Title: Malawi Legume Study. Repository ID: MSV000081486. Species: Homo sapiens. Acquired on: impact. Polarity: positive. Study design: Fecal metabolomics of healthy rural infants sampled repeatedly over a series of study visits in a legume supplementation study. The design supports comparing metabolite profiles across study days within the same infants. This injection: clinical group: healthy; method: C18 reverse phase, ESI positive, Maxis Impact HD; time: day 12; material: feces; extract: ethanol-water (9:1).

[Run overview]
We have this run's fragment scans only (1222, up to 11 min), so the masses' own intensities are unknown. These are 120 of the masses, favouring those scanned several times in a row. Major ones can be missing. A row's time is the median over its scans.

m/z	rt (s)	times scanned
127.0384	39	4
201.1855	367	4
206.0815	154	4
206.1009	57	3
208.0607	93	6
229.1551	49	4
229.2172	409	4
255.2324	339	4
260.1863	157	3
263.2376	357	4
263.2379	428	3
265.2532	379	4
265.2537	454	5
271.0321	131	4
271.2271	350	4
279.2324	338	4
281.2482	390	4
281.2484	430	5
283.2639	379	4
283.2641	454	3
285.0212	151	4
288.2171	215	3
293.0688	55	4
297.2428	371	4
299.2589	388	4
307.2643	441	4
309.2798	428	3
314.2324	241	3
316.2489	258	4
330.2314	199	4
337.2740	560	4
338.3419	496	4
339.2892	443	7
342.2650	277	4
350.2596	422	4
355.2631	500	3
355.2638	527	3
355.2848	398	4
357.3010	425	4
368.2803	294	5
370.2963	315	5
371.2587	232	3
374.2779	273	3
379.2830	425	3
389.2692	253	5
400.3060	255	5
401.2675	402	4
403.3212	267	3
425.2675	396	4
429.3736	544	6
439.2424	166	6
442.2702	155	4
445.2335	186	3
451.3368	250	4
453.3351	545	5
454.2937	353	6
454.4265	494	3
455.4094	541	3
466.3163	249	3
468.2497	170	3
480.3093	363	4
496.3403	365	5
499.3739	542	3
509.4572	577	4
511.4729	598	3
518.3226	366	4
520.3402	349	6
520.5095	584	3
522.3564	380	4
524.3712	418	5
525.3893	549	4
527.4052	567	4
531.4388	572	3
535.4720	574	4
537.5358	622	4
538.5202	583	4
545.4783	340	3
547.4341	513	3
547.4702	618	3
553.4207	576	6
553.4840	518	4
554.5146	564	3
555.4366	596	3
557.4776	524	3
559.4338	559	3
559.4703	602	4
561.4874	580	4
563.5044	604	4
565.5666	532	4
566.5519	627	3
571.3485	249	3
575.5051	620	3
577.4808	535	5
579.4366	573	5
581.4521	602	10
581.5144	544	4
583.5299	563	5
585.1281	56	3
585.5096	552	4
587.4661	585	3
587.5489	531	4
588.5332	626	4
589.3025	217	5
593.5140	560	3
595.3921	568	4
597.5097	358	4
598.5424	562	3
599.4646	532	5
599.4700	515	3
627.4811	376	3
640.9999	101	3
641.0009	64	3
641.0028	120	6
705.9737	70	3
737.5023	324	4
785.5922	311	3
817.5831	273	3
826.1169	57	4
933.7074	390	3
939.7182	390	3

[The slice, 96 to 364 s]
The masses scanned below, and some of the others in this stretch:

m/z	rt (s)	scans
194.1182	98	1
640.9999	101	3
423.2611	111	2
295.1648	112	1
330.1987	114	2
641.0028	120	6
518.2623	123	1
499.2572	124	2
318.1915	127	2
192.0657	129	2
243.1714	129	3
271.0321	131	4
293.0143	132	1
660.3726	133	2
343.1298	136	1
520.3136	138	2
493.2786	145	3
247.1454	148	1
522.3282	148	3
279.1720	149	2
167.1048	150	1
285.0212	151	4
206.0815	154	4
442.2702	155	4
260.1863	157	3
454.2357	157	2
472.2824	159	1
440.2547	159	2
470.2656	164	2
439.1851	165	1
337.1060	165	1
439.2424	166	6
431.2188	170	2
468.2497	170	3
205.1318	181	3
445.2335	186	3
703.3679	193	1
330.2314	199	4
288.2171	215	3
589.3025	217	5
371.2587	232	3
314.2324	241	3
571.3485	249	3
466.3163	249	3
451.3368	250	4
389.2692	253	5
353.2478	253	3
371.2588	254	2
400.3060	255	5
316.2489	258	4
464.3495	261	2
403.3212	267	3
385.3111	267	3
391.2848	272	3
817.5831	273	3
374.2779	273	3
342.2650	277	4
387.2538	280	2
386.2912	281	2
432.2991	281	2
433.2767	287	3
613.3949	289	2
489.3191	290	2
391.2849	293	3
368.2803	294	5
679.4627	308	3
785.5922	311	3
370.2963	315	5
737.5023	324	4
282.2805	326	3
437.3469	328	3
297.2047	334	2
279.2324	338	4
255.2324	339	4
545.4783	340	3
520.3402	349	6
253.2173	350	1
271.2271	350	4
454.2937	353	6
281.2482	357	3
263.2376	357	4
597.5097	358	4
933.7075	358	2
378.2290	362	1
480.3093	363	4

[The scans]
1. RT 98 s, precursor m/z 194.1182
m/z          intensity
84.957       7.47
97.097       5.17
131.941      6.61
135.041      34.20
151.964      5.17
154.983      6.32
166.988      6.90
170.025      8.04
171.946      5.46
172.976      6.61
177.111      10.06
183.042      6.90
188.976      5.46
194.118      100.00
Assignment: Composition C11H16NO2+; not identified further. A better scan would help confirm this.

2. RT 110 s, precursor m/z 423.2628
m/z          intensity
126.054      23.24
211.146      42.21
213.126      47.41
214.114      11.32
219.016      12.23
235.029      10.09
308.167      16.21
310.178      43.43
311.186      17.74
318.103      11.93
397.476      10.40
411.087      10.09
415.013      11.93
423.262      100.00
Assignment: Composition C21H35N4O5+; not identified further. A better scan would help confirm this.

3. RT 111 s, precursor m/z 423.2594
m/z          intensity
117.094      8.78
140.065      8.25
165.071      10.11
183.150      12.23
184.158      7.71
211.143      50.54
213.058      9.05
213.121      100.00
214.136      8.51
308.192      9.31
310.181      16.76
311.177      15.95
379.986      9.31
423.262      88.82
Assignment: Composition C21H35N4O5+; not identified further. A better scan would help confirm this.

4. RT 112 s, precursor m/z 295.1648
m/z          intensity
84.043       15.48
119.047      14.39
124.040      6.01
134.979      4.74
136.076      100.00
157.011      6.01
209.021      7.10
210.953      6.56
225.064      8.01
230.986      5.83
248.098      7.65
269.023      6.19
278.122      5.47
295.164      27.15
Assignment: C15H23N2O4+; most likely C15H22N2O4 as [M+H]+. No structure assigned. Estimated probability 0.79. Class: Carboxylic acids and derivatives.
Peaks:
124.040: C6H6NO2+
136.076: C8H10NO+
295.164: precursor

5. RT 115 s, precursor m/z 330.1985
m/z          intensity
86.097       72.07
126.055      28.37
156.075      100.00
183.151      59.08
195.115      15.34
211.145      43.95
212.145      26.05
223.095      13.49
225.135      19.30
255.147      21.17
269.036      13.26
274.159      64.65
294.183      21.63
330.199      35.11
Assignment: Fragments with one fitting formula: 126.055 C6H8NO2+, 86.097 C5H12N+. Possible markers: 86.097 (leucine or isoleucine immonium). Formula: undetermined. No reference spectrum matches.

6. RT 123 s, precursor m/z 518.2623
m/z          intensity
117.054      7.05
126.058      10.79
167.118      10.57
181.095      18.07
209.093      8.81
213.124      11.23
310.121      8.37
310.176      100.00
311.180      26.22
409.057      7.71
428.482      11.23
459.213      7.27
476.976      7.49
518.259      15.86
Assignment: C25H36N5O7+; most likely C25H35N5O7 as [M+H]+. No structure assigned. A better scan would help confirm this. Estimated probability 0.88.
Possible structures for C25H35N5O7 [M+H]+ (probability):
O=C1CCC(C(=O)N2CCCC2C(=O)N2CCCC2C(=O)N2CCCC2C(=O)N2CCCC2C(=O)O)N1 (in silico) (0.15)
something else (0.85)
Peaks:
167.118: C9H15N2O+
181.095: C7H11N5O+•
209.093: C10H13N2O3+
213.124: C10H17N2O3+
310.121: C22H16NO+
310.176: C15H24N3O4+
459.213: C24H31N2O7+ (loss of CH5N3)
518.259: precursor

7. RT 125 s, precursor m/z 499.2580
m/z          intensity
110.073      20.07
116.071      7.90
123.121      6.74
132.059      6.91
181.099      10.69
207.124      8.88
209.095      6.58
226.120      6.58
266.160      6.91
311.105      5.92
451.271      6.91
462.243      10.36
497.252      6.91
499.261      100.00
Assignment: Fragments with one fitting formula: 116.071 C5H10NO2+. Formula: undetermined. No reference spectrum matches.

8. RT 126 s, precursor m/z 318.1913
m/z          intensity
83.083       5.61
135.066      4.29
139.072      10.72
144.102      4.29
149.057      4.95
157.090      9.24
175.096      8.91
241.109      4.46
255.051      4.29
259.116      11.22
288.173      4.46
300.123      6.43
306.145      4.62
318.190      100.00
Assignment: C15H28NO6+; most likely C15H27NO6 as [M+H]+. No structure assigned.

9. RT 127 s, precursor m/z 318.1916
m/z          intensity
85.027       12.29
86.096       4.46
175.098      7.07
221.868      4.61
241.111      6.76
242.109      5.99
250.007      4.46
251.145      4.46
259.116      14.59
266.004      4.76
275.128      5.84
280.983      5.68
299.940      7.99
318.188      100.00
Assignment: Mass differences fit C3H9N to 259.116. Fragments with one fitting formula: 86.096 C5H12N+. Possible markers: 86.096 (leucine or isoleucine immonium). Formula: undetermined. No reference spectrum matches.

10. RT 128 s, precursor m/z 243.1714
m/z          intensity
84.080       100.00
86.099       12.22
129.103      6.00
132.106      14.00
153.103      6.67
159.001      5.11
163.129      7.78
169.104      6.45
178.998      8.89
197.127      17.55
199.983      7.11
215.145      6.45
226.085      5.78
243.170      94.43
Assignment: C12H23N2O3+; most likely C12H22N2O3 as [M+H]+. No structure assigned. Estimated probability 0.81. Class: Carboxylic acids and derivatives.
Peaks:
84.080: C5H10N+
243.170: precursor

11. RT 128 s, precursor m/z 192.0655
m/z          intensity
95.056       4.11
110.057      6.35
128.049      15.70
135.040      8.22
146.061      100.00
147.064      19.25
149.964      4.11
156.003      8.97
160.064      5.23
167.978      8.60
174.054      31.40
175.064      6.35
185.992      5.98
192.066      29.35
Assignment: [M+H]+ of C10H9NO3; best candidate, uncertain: (2-oxo-2,3-dihydro-1H-indol-3-yl)acetic acid, O=C(O)CC1C(O)=Nc2ccccc21. A better scan would help confirm this. Estimated probability 0.57.
Possible structures for C10H9NO3 [M+H]+ (probability):
(2-oxo-2,3-dihydro-1H-indol-3-yl)acetic acid, O=C(O)CC1C(O)=Nc2ccccc21 (0.57)
5-hydroxyindole-3-acetic acid, O=C(O)Cc1c[nH]c2ccc(O)cc12 (0.04)
something else (0.39)
Peaks:
128.049: C9H6N+ (loss of CH2O2 + H2O)
146.061: C9H8NO+ (loss of CH2O2)
174.054: C10H8NO2+ (loss of H2O)
192.066: precursor

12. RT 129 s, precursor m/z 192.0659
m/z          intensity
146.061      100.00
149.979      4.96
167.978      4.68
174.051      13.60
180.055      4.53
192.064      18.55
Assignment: Composition C10H10NO3+; not identified further. A better scan would help confirm this.

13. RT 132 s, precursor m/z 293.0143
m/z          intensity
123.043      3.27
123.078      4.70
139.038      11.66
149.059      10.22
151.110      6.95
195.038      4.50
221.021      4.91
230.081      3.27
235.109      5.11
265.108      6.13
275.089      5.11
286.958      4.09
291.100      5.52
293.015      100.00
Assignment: Ion formula probably C9H10N4NaO2S2+. A better scan would help confirm this.

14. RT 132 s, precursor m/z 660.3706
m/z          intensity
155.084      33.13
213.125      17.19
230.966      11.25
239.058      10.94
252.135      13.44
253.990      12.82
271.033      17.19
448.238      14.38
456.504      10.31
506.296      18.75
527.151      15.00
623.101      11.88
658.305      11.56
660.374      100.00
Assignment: Composition C32H50N7O8+; not identified further. A better scan would help confirm this.

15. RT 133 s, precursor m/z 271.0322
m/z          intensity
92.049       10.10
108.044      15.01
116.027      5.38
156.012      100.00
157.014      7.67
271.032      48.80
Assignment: Neutral formula C9H10N4O2S2 ([M+H]+); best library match sulfamethizole, SMILES Cc1nnc(NS(=O)(=O)c2ccc(N)cc2)s1. (Benzene and substituted derivatives).
Peaks:
92.049: C6H6N+ from *c1ccc(N)cc1
108.044: C6H6NO+
116.027: C3H6N3S+
156.012: C6H6NO2S+ from *S(=O)(=O)c1ccc(N)cc1
271.032: precursor

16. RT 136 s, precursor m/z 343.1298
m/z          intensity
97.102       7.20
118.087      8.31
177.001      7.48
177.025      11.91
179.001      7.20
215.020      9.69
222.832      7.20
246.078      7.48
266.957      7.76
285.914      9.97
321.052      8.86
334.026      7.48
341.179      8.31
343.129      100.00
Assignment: Ion formula probably C18H19N2O5+. A better scan would help confirm this.

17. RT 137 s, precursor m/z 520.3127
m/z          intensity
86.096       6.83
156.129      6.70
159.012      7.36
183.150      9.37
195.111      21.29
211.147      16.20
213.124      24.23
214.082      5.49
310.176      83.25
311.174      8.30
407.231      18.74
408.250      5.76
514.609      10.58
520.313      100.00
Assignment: C26H42N5O6+; most likely C26H41N5O6 as [M+H]+. No structure assigned. Estimated probability 0.90. Class: Polypeptides. A better scan would help confirm this.
Possible structures for C26H41N5O6 [M+H]+ (probability):
CCC(C)C(N)C(=O)N1CCCC1C(=O)N1CCCC1C(=O)N1CCCC1C(=O)N1CCCC1C(=O)O (in silico) (0.10)
CC(C)CC(N)C(=O)N1CCCC1C(=O)N1CCCC1C(=O)N1CCCC1C(=O)N1CCCC1C(=O)O (in silico) (0.07)
something else (0.83)
Peaks:
86.096: C5H12N+
213.124: C10H17N2O3+
214.082: C8H12N3O4+
310.176: C15H24N3O4+
311.174: C19H23N2O2+
408.250: C21H34N3O5+
520.313: precursor

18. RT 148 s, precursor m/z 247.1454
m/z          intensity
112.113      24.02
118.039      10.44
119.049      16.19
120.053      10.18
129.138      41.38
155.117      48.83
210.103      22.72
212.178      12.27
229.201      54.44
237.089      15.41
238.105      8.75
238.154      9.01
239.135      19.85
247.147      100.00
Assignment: Fragments with one fitting formula: 129.138 C7H17N2+, 112.113 C7H14N+. Formula: undetermined. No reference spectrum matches.

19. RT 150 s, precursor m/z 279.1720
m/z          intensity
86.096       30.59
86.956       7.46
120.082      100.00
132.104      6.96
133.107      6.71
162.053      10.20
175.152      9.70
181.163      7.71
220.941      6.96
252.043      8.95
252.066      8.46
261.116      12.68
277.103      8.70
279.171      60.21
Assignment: C15H23N2O3+; most likely C15H22N2O3 as [M+H]+. No structure assigned. Estimated probability 0.80. Class: Carboxylic acids and derivatives.
Peaks:
86.096: C5H12N+
120.082: C8H10N+
279.171: precursor

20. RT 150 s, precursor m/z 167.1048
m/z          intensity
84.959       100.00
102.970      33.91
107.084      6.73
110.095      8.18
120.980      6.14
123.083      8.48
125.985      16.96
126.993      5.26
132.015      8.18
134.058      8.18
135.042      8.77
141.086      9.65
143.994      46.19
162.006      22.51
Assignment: Likely inorganic or metal-containing ion. A better scan would help confirm this. Estimated probability 0.78.

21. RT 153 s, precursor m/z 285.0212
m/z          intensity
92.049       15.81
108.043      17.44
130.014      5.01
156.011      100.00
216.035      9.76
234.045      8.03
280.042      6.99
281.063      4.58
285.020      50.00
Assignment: [M+H]+ of C10H9ClN4O2S, probably Sulfachloropyridazine, Nc1ccc(S(=O)(=O)Nc2ccc(Cl)nn2)cc1. Estimated probability 0.86. Class: Benzene and substituted derivatives.
Possible structures for C10H9ClN4O2S [M+H]+ (probability):
Sulfachloropyridazine, Nc1ccc(S(=O)(=O)Nc2ccc(Cl)nn2)cc1 (0.86)
Sulfaclozine, Nc1ccc(S(=O)(=O)Nc2cncc(Cl)n2)cc1 (0.04)
something else (0.10)
Peaks:
92.049: C6H6N+ from *c1ccc(N)cc1
108.043: C4H4N4+•
156.011: C6H6NO2S+ from *S(=O)(=O)c1ccc(N)cc1
285.020: precursor

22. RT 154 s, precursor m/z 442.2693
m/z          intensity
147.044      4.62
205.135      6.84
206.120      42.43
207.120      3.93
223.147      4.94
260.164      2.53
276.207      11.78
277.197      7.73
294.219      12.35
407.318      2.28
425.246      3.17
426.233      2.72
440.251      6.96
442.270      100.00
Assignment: Ion formula probably C25H36N3O4+. A better scan would help confirm this.

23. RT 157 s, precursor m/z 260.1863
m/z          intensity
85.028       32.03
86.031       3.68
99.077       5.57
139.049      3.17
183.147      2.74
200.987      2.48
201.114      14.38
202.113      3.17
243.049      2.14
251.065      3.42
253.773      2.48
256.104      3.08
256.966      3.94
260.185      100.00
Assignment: Composition C13H26NO4+; not identified further. Estimated probability 1.00. Class: Fatty Acyls.
Peaks:
85.028: C4H5O2+
260.185: precursor

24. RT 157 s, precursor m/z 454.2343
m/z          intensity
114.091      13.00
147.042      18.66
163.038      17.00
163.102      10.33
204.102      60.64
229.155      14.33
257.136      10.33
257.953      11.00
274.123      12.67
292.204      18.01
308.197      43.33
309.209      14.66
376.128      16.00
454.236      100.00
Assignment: [M+H]+ of C25H31N3O5; best candidate, uncertain: Cenerimod, CCc1cc(-c2noc(-c3cc(OC)nc(C4CCCC4)c3)n2)cc(C)c1OCC(O)CO. Estimated probability 0.58.
Possible structures for C25H31N3O5 [M+H]+ (probability):
Cenerimod, CCc1cc(-c2noc(-c3cc(OC)nc(C4CCCC4)c3)n2)cc(C)c1OCC(O)CO (0.58)
something else (0.42)
Peaks:
114.091: C6H12NO+
147.042: C7H5N3O+•
163.038: C9H7O3+
204.102: C12H14NO2+
229.155: C11H21N2O3+
257.136: C11H19N3O4+•
274.123: C19H16NO+
292.204: C21H26N+
308.197: C16H26N3O3+
309.209: C21H27NO+•
454.236: precursor

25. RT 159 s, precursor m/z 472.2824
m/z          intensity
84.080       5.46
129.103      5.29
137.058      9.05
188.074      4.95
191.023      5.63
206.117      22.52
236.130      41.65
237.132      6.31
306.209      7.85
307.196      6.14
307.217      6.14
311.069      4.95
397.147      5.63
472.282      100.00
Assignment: C26H38N3O5+; most likely C26H37N3O5 as [M+H]+. No structure assigned. Estimated probability 0.86. Class: Phenols. A better scan would help confirm this.
Peaks:
84.080: C5H10N+
129.103: C6H13N2O+
137.058: C6H7N3O+•
206.117: C12H16NO2+
236.130: C16H16N2+•
306.209: C21H26N2+•
307.217: C21H27N2+
472.282: precursor

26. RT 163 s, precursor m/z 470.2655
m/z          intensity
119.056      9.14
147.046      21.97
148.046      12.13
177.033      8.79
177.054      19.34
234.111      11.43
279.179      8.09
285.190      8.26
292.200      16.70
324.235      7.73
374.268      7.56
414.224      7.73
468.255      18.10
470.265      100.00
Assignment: Ion formula probably C26H36N3O5+. A better scan would help confirm this.

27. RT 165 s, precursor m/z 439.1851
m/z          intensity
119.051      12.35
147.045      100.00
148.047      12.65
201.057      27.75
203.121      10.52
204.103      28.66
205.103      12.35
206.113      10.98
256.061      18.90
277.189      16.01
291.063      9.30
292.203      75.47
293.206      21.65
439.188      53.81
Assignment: Ion formula probably C24H27N2O6+. A better scan would help confirm this. Estimated probability 0.71.
Peaks:
147.045: C9H7O2+
204.103: C12H14NO2+
256.061: C14H10NO4+
439.188: precursor

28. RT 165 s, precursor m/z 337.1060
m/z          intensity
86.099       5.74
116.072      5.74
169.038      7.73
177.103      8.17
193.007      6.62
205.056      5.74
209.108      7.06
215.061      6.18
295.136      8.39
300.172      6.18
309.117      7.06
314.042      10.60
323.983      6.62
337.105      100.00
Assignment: Ion formula probably C18H18NaO5+. This ion alone may not settle the call.

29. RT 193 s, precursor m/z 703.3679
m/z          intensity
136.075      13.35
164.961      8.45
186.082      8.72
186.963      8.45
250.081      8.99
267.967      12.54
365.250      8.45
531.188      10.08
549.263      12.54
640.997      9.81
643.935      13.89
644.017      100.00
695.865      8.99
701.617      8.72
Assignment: Formula: undetermined. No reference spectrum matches.

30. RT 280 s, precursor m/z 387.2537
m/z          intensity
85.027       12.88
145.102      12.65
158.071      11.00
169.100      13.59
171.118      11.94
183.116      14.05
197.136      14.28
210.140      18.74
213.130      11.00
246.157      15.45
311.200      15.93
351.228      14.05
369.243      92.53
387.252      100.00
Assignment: Composition C24H35O4+; not identified further. Estimated probability 0.98.
Possible structures for C24H34O4 [M+H]+ (probability):
12alpha-hydroxy-3-oxochola-4,6-dien-24-oate, CC(CCC(=O)O)C1CCC2C3C=CC4=CC(=O)CCC4(C)C3CC(O)C12C (0.20)
3,12-Dioxo-5beta-chol-14-en-24-oic Acid, CC(CCC(=O)O)C1CC=C2C3CCC4CC(=O)CCC4(C)C3CC(=O)C21C (0.06)
3alpha-Hydroxy-12-oxo-5beta-chola-7,9(11)-dien-24-oic Acid, CC(CCC(=O)O)C1CCC2C3=CCC4CC(O)CCC4(C)C3=CC(=O)C21C (0.06)
something else (0.68)
Peaks:
145.102: C11H13+
169.100: C13H13+
171.118: C13H15+
183.116: C14H15+
210.140: C16H18+•
311.200: C21H27O2+ (loss of C3H8O2)
369.243: C24H33O3+ (loss of H2O)
387.252: precursor

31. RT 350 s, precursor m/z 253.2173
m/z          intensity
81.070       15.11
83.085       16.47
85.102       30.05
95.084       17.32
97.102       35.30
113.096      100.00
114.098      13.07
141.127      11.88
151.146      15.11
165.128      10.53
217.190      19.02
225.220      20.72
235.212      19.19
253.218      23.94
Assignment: Composition C16H29O2+; not identified further. Estimated probability 0.94.
Peaks:
81.070: C6H9+
83.085: C6H11+
97.102: C7H13+
113.096: C7H13O+
141.127: C9H17O+
165.128: C11H17O+ (loss of C5H12O)
225.220: C15H29O+ (loss of CO)
253.218: precursor

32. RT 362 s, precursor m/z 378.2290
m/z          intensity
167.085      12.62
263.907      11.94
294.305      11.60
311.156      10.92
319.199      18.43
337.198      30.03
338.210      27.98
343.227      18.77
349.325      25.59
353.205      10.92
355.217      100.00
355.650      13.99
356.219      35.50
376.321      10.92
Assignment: Formula: undetermined. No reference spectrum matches.

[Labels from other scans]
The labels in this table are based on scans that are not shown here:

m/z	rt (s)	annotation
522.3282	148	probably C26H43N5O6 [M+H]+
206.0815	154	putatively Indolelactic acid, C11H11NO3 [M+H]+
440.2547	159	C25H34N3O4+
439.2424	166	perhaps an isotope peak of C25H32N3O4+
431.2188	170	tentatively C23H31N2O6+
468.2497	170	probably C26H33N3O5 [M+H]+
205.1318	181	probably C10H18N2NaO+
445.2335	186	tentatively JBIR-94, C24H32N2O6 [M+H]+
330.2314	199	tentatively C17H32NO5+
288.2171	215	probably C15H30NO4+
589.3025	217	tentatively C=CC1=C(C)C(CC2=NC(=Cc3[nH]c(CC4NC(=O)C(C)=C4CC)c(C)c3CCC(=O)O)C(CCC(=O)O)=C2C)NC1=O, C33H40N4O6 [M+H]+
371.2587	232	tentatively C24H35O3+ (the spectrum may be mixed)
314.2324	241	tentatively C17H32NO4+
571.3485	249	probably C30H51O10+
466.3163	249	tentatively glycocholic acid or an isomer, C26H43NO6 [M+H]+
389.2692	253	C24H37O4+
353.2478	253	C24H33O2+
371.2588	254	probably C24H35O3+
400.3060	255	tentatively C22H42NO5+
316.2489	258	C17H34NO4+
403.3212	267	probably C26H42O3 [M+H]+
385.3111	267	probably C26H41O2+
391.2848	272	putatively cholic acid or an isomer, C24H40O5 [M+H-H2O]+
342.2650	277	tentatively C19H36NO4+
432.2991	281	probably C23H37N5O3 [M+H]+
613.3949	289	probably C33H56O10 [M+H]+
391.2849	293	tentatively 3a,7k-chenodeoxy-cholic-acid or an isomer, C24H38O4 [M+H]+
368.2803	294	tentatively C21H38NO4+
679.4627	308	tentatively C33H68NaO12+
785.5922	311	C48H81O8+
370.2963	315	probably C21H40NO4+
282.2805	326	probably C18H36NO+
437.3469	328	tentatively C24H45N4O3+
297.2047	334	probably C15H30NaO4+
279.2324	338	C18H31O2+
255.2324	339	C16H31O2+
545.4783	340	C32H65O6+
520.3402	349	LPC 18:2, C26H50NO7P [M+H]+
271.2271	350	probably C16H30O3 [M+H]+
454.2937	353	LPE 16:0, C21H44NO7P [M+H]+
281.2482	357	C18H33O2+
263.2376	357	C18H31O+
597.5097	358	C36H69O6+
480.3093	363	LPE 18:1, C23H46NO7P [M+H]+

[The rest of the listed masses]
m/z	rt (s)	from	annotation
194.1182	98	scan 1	probably C11H16NO2+
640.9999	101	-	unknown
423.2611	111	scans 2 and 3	probably C21H35N4O5+
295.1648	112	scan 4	probably C15H22N2O4 [M+H]+
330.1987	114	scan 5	unknown
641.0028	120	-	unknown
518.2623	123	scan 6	probably C25H35N5O7 [M+H]+
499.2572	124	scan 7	unknown
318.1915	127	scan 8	probably C15H27NO6 [M+H]+
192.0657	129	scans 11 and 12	tentatively (2-oxo-2,3-dihydro-1H-indol-3-yl)acetic acid, C10H9NO3 [M+H]+
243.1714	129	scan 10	probably C12H22N2O3 [M+H]+
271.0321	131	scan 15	putatively sulfamethizole, C9H10N4O2S2 [M+H]+, often an added standard
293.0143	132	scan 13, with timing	probably [M+Na]+ of the molecule that gives 271.0321 (putatively sulfamethizole), often an added standard
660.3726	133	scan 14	probably C32H50N7O8+
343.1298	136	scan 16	tentatively C18H19N2O5+
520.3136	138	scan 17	probably C26H41N5O6 [M+H]+
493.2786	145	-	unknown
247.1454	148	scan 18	unknown
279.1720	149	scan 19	probably C15H22N2O3 [M+H]+
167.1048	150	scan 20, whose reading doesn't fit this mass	unknown
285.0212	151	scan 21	likely Sulfachloropyridazine, C10H9ClN4O2S [M+H]+, often an added standard
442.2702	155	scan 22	tentatively C25H36N3O4+
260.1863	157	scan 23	C13H26NO4+
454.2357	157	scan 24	tentatively Cenerimod, C25H31N3O5 [M+H]+
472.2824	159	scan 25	probably C26H37N3O5 [M+H]+
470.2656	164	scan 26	tentatively C26H36N3O5+
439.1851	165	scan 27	tentatively C24H27N2O6+
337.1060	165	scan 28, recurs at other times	tentatively C18H18NaO5+ (perhaps background, or a peak's tail)
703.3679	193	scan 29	unknown
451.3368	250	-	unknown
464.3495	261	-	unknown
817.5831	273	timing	probably [2M+H]+ of the molecule that gives 391.2848 (putatively cholic acid or an isomer)
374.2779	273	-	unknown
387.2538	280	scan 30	C24H35O4+
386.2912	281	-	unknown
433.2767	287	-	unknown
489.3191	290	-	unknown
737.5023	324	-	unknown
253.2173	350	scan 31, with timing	probably [M+H-H2O]+ of the molecule that gives 271.2271 (C16H30O3)
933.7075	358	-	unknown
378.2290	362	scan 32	unknown

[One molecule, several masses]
- At 131 s, 2 masses probably come from one molecule, putatively sulfamethizole (C9H10N4O2S2), often an added standard: 271.0321 [M+H]+ and 293.0143 [M+Na]+.
- At 272 s, 2 masses probably come from one molecule, putatively cholic acid or an isomer (C24H40O5): 391.2848 [M+H-H2O]+ and 817.5831 [2M+H]+.
- At 350 s, 2 masses probably come from one molecule, C16H30O3: 271.2271 [M+H]+ and 253.2173 [M+H-H2O]+.